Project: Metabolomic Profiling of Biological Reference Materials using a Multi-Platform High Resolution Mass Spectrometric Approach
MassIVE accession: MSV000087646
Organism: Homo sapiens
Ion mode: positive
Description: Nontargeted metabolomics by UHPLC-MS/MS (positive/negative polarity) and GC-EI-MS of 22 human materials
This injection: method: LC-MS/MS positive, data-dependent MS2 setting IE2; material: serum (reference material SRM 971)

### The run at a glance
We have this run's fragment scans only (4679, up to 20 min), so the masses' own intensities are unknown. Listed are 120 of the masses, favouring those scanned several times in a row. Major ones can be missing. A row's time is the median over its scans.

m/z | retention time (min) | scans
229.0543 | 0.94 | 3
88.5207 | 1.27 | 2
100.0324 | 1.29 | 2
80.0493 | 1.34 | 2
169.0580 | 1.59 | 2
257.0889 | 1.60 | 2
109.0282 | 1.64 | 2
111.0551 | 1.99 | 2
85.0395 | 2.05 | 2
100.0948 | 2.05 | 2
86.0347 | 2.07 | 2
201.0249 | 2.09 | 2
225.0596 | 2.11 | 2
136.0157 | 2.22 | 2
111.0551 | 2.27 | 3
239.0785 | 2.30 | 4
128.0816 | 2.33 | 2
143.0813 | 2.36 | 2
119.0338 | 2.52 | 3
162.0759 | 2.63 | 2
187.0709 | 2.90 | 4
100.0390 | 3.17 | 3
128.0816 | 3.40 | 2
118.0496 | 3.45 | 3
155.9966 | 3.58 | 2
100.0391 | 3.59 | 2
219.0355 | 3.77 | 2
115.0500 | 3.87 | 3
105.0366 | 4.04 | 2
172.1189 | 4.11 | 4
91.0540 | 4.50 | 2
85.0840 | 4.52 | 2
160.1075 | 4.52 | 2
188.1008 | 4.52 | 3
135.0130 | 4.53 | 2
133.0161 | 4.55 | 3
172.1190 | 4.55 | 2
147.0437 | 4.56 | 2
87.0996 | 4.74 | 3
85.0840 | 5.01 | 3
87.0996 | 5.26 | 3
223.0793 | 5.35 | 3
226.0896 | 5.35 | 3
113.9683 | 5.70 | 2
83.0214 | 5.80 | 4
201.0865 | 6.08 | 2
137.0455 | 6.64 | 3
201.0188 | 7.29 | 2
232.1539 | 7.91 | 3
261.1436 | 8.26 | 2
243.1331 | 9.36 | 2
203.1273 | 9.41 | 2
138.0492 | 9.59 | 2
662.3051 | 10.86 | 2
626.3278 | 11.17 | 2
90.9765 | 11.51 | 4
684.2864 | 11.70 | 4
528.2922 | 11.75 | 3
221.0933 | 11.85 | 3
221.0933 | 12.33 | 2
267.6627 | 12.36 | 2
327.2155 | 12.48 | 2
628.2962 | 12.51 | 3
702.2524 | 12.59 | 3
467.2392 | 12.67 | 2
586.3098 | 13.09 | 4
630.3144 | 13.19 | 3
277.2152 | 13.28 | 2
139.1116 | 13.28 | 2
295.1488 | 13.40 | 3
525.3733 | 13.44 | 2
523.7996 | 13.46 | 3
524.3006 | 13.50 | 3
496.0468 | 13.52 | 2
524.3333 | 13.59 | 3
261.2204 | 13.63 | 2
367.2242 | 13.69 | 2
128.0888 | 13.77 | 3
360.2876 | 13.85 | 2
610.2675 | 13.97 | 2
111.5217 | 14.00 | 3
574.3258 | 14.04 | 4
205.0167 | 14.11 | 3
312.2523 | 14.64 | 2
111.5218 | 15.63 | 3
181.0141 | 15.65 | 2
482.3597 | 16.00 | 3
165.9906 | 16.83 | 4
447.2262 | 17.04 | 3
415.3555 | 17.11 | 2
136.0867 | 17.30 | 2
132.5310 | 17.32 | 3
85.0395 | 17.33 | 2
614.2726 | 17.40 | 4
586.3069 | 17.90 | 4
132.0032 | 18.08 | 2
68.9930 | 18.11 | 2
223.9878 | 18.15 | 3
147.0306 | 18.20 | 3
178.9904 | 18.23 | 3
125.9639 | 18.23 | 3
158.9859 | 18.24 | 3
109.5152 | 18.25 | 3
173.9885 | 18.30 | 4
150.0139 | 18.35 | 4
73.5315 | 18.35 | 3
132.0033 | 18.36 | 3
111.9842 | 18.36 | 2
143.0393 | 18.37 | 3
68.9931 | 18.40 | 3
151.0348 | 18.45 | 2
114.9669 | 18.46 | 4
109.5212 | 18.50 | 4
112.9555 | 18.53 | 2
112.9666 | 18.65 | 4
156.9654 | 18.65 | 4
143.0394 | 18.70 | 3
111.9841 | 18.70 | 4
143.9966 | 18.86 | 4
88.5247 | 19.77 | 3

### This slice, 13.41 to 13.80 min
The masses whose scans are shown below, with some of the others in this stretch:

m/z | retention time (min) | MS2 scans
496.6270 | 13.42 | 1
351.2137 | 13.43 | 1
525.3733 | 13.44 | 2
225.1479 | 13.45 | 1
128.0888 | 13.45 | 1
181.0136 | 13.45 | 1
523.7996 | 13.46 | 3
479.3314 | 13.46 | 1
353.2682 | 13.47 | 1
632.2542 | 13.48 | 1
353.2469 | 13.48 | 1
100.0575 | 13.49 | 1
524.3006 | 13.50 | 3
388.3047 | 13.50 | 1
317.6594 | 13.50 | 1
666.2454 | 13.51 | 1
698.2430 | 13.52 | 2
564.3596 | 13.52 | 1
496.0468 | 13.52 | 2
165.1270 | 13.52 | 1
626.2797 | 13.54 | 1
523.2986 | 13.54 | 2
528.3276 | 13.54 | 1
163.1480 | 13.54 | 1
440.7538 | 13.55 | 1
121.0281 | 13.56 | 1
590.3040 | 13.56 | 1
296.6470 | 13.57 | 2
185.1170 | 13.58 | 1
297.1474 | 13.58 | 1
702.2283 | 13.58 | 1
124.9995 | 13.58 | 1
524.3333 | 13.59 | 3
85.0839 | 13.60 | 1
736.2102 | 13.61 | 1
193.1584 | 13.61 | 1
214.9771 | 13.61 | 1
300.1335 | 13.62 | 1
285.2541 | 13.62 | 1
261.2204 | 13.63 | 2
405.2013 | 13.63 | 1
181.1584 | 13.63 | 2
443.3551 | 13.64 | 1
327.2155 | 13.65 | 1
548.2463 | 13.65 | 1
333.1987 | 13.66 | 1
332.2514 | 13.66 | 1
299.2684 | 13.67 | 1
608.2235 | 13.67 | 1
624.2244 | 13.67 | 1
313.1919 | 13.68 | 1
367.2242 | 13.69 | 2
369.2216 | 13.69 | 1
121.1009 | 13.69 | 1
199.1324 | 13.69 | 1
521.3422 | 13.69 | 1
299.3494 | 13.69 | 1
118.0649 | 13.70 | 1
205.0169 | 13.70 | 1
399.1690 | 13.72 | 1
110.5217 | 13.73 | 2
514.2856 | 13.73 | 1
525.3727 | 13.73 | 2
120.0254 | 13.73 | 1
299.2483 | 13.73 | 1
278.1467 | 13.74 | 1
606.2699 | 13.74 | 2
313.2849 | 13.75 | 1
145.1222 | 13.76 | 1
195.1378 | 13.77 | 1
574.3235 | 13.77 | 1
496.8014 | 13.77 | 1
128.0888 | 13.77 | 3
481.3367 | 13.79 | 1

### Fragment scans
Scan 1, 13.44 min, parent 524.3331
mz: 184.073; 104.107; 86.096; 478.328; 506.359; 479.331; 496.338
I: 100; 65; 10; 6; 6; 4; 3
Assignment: Ion C25H51NO8P+, likely [M+H]+ of C25H50NO8P; structure open. Class: Glycerophospholipids.
Annotated peaks: 86.096 C5H12N+; 104.107 C5H14NO+; 184.073 C5H15NO4P+; 478.328 C24H49NO6P+ (loss of CH2O2)

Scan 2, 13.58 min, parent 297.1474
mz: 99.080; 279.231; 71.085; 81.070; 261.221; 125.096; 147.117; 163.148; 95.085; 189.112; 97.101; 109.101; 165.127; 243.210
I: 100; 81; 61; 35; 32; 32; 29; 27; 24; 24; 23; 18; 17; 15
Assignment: Low-mass fragments fit 165.127 C11H17O+, 163.148 C12H19+, 147.117 C11H15+, 125.096 C8H13O+, 109.101 C8H13+, 99.080 C6H11O+, 97.101 C7H13+, 95.085 C7H11+, 81.070 C6H9+, 71.085 C5H11+. No confident formula. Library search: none.

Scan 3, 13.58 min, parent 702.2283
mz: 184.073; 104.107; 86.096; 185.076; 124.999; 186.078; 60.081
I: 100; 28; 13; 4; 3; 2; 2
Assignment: Low-mass fragments fit 104.107 C5H14NO+, 86.096 C5H12N+. Formula candidates: C36H36N3O12+, score 0.46. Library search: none.

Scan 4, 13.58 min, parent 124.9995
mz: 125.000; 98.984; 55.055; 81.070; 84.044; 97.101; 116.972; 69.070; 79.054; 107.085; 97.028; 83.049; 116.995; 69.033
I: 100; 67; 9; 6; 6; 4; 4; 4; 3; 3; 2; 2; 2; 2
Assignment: Likely inorganic or metal-containing ion. A better scan would help confirm this.

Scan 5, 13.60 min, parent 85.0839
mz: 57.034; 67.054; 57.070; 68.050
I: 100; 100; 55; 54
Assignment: Ion C5H10N+, likely [M+H]+ of C5H9N; structure open. The selected precursor is its M+1 isotope peak.

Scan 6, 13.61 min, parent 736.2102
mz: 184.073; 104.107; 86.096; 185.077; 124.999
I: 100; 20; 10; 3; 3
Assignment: Low-mass fragments fit 104.107 C5H14NO+, 86.096 C5H12N+. No confident formula. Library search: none.

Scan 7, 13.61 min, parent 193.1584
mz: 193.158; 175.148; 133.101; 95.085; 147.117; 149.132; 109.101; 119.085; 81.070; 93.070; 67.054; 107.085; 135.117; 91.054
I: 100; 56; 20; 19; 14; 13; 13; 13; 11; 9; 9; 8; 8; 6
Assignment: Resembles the [M+H-2H2O]+ spectrum of 12-Hydroxy lauric acid (O=C(O)CCCCCCCCCCCO, m/z 181.1587); the precursor differs by +C. Ion formula C13H21O+.
Annotated peaks: 67.054 C5H7+; 81.070 C6H9+; 91.054 C7H7+; 93.070 C7H9+; 95.085 C7H11+ (loss of C6H10O); 107.085 C8H11+ (loss of C5H10O); 109.101 C8H13+ (loss of C5H8O); 119.085 C9H11+ (loss of C4H10O); 133.101 C10H13+ (loss of C3H8O); 135.117 C10H15+ (loss of C3H6O); 147.117 C11H15+ (loss of C2H6O); 149.132 C11H17+ (loss of C2H4O); 175.148 C13H19+ (loss of H2O); 193.158 C13H21O+ precursor

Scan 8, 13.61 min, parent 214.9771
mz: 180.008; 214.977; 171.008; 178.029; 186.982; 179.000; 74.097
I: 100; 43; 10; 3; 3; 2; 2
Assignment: Ion C8H5Cl2N2O+, likely [M+H]+ of C8H4Cl2N2O; structure open.
Annotated peaks: 180.008 C8H5ClN2O+•; 214.977 C8H5Cl2N2O+ precursor
Candidates for C8H4Cl2N2O [M+H]+, with the chance of each: 5% 6,8-dichloro-8H-quinazolin-4-one, O=C1N=CN=C2C1=CC(Cl)=CC2Cl; 4% 6,8-dichloro-8H-1,7-naphthyridin-4-one, O=C1C=CN=C2C1=CC(Cl)=NC2Cl; 3% 5,7-dichloro-4aH-quinazolin-4-one, O=C1N=CN=C2C=C(Cl)C=C(Cl)C12; 88% something else

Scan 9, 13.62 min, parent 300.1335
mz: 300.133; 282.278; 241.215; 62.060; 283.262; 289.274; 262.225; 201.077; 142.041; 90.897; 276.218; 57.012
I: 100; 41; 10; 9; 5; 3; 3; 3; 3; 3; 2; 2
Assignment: Tentative composition C16H18N3O3+. The call may need more than this one scan.

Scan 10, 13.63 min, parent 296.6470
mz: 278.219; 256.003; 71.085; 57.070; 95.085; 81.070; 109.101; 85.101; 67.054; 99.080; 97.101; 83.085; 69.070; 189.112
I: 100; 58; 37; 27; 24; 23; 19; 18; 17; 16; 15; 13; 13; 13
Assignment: Low-mass fragments fit 95.085 C7H11+, 85.101 C6H13+, 83.085 C6H11+, 81.070 C6H9+, 71.085 C5H11+, 69.070 C5H9+, 67.054 C5H7+, 57.070 C4H9+. No confident formula. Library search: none.

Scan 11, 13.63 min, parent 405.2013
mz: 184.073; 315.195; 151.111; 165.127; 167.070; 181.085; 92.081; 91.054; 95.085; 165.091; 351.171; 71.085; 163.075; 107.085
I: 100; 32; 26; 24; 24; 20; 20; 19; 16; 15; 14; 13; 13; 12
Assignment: Losses from the precursor: 3 H2O to 351.171. Formula candidates: C21H29N2O6+, score 0.63. If C21H29N2O6+: assigned product ions: 351.171 C21H23N2O3+, 315.195 C20H27O3+, 181.085 C10H13O3+, 167.070 C9H11O3+, 165.127 C11H17O+, 165.091 C10H13O2+, 163.075 C10H11O2+, 151.111 C10H15O+, 107.085 C8H11+, 95.085 C7H11+, 91.054 C7H7+, 71.085 C5H11+. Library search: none.

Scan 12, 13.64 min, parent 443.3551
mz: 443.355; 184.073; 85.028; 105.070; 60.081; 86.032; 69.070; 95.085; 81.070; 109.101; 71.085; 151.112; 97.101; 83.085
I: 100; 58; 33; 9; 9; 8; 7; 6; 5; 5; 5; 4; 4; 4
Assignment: Low-mass fragments fit 151.112 C10H15O+, 109.101 C8H13+, 105.070 C8H9+, 97.101 C7H13+, 95.085 C7H11+, 85.028 C4H5O2+, 83.085 C6H11+, 81.070 C6H9+, 71.085 C5H11+, 69.070 C5H9+, 60.081 C3H10N+. No confident formula. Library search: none.

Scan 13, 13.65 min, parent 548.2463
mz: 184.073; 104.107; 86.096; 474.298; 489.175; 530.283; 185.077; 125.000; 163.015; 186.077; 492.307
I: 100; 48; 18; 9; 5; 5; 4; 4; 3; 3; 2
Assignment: Low-mass fragments fit 104.107 C5H14NO+, 86.096 C5H12N+. No confident formula. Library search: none.

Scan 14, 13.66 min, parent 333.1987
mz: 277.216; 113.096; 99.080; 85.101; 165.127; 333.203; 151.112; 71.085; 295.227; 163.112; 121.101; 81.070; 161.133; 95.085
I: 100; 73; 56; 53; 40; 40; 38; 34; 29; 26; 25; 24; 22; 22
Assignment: Low-mass fragments fit 165.127 C11H17O+, 163.112 C11H15O+, 161.133 C12H17+, 151.112 C10H15O+, 121.101 C9H13+, 113.096 C7H13O+, 99.080 C6H11O+, 95.085 C7H11+, 85.101 C6H13+, 81.070 C6H9+, 71.085 C5H11+. No confident formula. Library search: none.

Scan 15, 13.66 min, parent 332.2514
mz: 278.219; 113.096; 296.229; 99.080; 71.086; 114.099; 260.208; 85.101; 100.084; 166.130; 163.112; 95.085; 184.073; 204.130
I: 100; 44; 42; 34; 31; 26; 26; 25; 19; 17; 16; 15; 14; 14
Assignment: Losses from the precursor: 3 H2O to 278.219. Low-mass fragments fit 113.096 C7H13O+, 99.080 C6H11O+, 95.085 C7H11+, 85.101 C6H13+, 71.086 C5H11+. No confident formula. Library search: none.

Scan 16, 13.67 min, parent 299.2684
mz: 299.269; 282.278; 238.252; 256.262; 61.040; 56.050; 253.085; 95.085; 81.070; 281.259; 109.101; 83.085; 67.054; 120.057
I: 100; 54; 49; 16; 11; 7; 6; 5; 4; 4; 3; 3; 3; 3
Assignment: Composition C17H35N2O2+; not identified further.
Annotated peaks: 56.050 C3H6N+; 67.054 C5H7+; 81.070 C6H9+; 83.085 C6H11+; 95.085 C7H11+; 109.101 C8H13+; 238.252 C16H32N+ (loss of CH3NO2); 256.262 C16H34NO+ (loss of HNCO); 281.259 C17H33N2O+ (loss of H2O); 299.269 C17H35N2O2+ precursor

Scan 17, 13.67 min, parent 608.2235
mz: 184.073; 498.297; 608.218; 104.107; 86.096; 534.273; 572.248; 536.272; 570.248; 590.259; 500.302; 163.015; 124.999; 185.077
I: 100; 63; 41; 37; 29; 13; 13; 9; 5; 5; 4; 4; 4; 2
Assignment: Losses from the precursor: HCl to 572.248. Low-mass fragments fit 104.107 C5H14NO+, 86.096 C5H12N+. No confident formula. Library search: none.

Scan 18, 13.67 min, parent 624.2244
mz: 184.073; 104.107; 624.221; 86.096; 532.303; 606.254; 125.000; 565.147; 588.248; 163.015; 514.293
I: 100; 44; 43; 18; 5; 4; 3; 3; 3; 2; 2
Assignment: Low-mass fragments fit 104.107 C5H14NO+, 86.096 C5H12N+. No confident formula. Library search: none.

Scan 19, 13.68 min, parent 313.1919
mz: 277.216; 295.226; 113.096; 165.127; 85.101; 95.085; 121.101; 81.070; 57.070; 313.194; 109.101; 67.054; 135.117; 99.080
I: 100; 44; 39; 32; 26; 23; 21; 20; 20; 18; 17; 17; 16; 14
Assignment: Losses from the precursor: HCl to 277.216. Low-mass fragments fit 165.127 C11H17O+, 135.117 C10H15+, 121.101 C9H13+, 113.096 C7H13O+, 109.101 C8H13+, 99.080 C6H11O+, 95.085 C7H11+, 85.101 C6H13+, 81.070 C6H9+, 67.054 C5H7+, 57.070 C4H9+. No confident formula. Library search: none.

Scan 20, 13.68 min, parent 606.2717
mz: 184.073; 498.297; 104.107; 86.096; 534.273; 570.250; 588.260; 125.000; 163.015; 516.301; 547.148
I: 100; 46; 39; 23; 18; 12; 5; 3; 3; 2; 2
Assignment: Losses from the precursor: 2 H2O to 570.250. Low-mass fragments fit 104.107 C5H14NO+, 86.096 C5H12N+. No confident formula. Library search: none.

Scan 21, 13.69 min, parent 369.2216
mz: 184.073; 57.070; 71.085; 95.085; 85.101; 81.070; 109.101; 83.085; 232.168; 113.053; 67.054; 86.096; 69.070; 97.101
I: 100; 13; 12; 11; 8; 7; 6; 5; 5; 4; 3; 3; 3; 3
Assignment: Low-mass fragments fit 109.101 C8H13+, 95.085 C7H11+, 85.101 C6H13+, 83.085 C6H11+, 81.070 C6H9+, 71.085 C5H11+, 57.070 C4H9+. No confident formula. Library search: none.

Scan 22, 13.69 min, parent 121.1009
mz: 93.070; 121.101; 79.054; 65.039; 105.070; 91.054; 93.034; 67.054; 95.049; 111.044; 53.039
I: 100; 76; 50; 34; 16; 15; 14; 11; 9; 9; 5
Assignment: Composition C9H13+; not identified further.
Annotated peaks: 53.039 C4H5+ (loss of C5H8); 65.039 C5H5+ (loss of C4H8); 67.054 C5H7+ (loss of C4H6); 79.054 C6H7+ (loss of C3H6); 91.054 C7H7+ (loss of C2H6); 93.070 C7H9+ (loss of C2H4); 105.070 C8H9+ (loss of CH4); 121.101 C9H13+ precursor

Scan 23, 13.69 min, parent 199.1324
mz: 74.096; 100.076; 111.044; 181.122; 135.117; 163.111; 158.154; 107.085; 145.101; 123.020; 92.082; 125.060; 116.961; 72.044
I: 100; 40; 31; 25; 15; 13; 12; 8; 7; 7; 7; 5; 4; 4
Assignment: Tentative composition C11H19O3+.

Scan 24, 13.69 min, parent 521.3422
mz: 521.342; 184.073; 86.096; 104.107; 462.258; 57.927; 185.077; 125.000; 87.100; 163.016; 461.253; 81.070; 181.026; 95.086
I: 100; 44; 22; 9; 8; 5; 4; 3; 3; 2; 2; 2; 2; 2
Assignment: Tentative composition C26H51NO7P+. The selected precursor is its M+1 isotope peak.

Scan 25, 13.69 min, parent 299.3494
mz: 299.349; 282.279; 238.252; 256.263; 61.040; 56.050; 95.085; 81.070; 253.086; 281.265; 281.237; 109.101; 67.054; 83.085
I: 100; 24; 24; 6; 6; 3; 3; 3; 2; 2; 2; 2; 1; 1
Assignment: Low-mass fragments fit 95.085 C7H11+, 83.085 C6H11+, 81.070 C6H9+, 67.054 C5H7+, 56.050 C3H6N+. No confident formula. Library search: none.

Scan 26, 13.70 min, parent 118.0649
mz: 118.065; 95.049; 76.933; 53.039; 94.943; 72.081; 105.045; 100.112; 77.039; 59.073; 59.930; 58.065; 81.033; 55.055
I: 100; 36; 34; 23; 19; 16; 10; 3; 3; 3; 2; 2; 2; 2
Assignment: Composition C8H8N+; not identified further.

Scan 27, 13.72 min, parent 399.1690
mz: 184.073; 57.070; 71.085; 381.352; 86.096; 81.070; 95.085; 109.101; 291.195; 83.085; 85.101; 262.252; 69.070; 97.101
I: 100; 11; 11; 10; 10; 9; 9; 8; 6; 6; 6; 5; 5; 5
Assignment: Low-mass fragments fit 109.101 C8H13+, 97.101 C7H13+, 95.085 C7H11+, 86.096 C5H12N+, 85.101 C6H13+, 83.085 C6H11+, 81.070 C6H9+, 71.085 C5H11+, 69.070 C5H9+, 57.070 C4H9+. No confident formula. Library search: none.

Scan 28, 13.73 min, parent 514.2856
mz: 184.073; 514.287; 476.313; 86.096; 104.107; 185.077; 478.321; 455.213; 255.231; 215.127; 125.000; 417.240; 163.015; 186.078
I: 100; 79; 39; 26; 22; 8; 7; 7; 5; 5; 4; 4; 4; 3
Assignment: Low-mass fragments fit 104.107 C5H14NO+, 86.096 C5H12N+. No confident formula. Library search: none.

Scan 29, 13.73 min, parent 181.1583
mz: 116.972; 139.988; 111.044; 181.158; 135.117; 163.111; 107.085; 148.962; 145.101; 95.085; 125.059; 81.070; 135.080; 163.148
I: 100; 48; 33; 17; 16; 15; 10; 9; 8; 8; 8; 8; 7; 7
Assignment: Composition C12H21O+; not identified further. Much of the strong signal is not assigned to this ion.

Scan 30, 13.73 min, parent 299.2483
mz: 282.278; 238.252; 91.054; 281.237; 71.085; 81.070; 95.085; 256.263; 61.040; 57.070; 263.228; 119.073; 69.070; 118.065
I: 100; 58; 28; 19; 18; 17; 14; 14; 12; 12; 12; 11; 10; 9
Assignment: Losses from the precursor: H2O to 281.237, 2 H2O to 263.228. Low-mass fragments fit 118.065 C8H8N+, 95.085 C7H11+, 91.054 C7H7+, 81.070 C6H9+, 71.085 C5H11+, 69.070 C5H9+, 57.070 C4H9+. No confident formula. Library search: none.

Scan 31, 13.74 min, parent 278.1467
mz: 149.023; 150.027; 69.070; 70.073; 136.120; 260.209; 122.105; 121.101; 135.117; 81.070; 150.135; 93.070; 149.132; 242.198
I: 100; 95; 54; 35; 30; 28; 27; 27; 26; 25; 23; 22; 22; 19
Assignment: Tentative composition C16H21O4+. The selected precursor is its M+1 isotope peak.

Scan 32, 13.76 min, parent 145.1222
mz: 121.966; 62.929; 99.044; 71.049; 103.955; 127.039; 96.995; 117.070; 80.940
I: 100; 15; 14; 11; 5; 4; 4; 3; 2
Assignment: Tentative composition C8H17O2+. Another ion of the same compound would help confirm this. Much of the strong signal is not assigned to this ion.

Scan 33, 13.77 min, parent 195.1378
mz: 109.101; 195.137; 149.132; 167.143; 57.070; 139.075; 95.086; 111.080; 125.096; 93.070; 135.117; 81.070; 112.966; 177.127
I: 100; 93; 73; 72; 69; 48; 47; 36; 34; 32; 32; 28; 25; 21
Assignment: Composition C12H19O2+; not identified further.
Annotated peaks: 57.070 C4H9+; 81.070 C6H9+; 93.070 C7H9+; 95.086 C7H11+; 109.101 C8H13+ (loss of C4H6O2); 111.080 C7H11O+ (loss of C5H8O); 125.096 C8H13O+ (loss of C4H6O); 135.117 C10H15+ (loss of C2H4O2); 139.075 C8H11O2+ (loss of C4H8); 149.132 C11H17+ (loss of CH2O2); 167.143 C11H19O+ (loss of CO); 177.127 C12H17O+ (loss of H2O); 195.137 C12H19O2+ precursor

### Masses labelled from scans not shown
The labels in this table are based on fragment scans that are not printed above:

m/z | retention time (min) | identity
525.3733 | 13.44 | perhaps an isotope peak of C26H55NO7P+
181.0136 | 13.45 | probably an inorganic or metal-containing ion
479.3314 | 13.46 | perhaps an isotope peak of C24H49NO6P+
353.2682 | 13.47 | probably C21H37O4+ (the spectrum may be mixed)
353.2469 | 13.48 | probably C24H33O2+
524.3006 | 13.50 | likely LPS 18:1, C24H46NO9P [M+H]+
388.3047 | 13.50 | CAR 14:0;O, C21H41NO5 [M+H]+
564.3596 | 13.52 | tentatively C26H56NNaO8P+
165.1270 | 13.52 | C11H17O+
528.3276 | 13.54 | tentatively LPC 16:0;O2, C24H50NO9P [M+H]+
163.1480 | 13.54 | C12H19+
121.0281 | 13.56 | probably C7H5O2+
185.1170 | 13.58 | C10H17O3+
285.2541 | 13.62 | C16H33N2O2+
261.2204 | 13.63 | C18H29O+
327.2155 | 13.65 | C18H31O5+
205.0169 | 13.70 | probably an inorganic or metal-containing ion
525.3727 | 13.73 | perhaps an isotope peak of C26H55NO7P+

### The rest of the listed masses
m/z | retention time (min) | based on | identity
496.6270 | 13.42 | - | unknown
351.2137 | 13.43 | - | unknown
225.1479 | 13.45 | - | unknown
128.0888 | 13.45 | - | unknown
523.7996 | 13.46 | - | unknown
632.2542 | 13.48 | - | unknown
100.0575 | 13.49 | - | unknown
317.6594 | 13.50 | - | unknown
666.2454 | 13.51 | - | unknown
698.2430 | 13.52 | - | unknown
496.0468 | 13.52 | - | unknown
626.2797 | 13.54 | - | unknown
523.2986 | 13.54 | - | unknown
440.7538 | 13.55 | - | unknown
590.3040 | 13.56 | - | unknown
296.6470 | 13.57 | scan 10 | unknown
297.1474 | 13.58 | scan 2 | unknown
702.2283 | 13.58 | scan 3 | unknown
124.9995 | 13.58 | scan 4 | probably an inorganic or metal-containing ion
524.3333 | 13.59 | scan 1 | probably C25H50NO8P [M+H]+
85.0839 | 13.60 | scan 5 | perhaps an isotope peak of C5H10N+
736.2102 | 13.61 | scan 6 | unknown
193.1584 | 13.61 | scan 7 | C13H21O+
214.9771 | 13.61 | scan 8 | probably C8H4Cl2N2O [M+H]+
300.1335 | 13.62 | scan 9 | tentatively C16H18N3O3+
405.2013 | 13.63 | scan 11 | unknown
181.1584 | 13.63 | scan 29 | probably C12H21O+ (the spectrum may be mixed)
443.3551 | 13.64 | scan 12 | unknown
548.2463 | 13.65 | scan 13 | unknown
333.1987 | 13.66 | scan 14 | unknown
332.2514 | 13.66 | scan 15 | unknown
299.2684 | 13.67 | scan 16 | C17H35N2O2+
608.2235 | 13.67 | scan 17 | unknown
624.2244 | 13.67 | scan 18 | unknown
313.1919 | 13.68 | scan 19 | unknown
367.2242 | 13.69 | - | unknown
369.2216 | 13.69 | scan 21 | unknown
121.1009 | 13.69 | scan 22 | C9H13+
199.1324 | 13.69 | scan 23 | tentatively C11H19O3+
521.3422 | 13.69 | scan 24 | perhaps an isotope peak of C26H51NO7P+
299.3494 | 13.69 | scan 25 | unknown
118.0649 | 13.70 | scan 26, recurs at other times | probably C8H8N+ (perhaps background, or a peak's tail)
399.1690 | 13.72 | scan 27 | unknown
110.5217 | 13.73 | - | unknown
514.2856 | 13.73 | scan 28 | unknown
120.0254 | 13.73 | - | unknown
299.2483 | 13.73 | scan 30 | unknown
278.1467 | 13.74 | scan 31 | perhaps an isotope peak of C16H21O4+
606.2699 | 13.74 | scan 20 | unknown
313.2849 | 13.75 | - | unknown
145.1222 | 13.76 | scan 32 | tentatively C8H17O2+ (the spectrum may be mixed)
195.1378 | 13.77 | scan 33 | C12H19O2+
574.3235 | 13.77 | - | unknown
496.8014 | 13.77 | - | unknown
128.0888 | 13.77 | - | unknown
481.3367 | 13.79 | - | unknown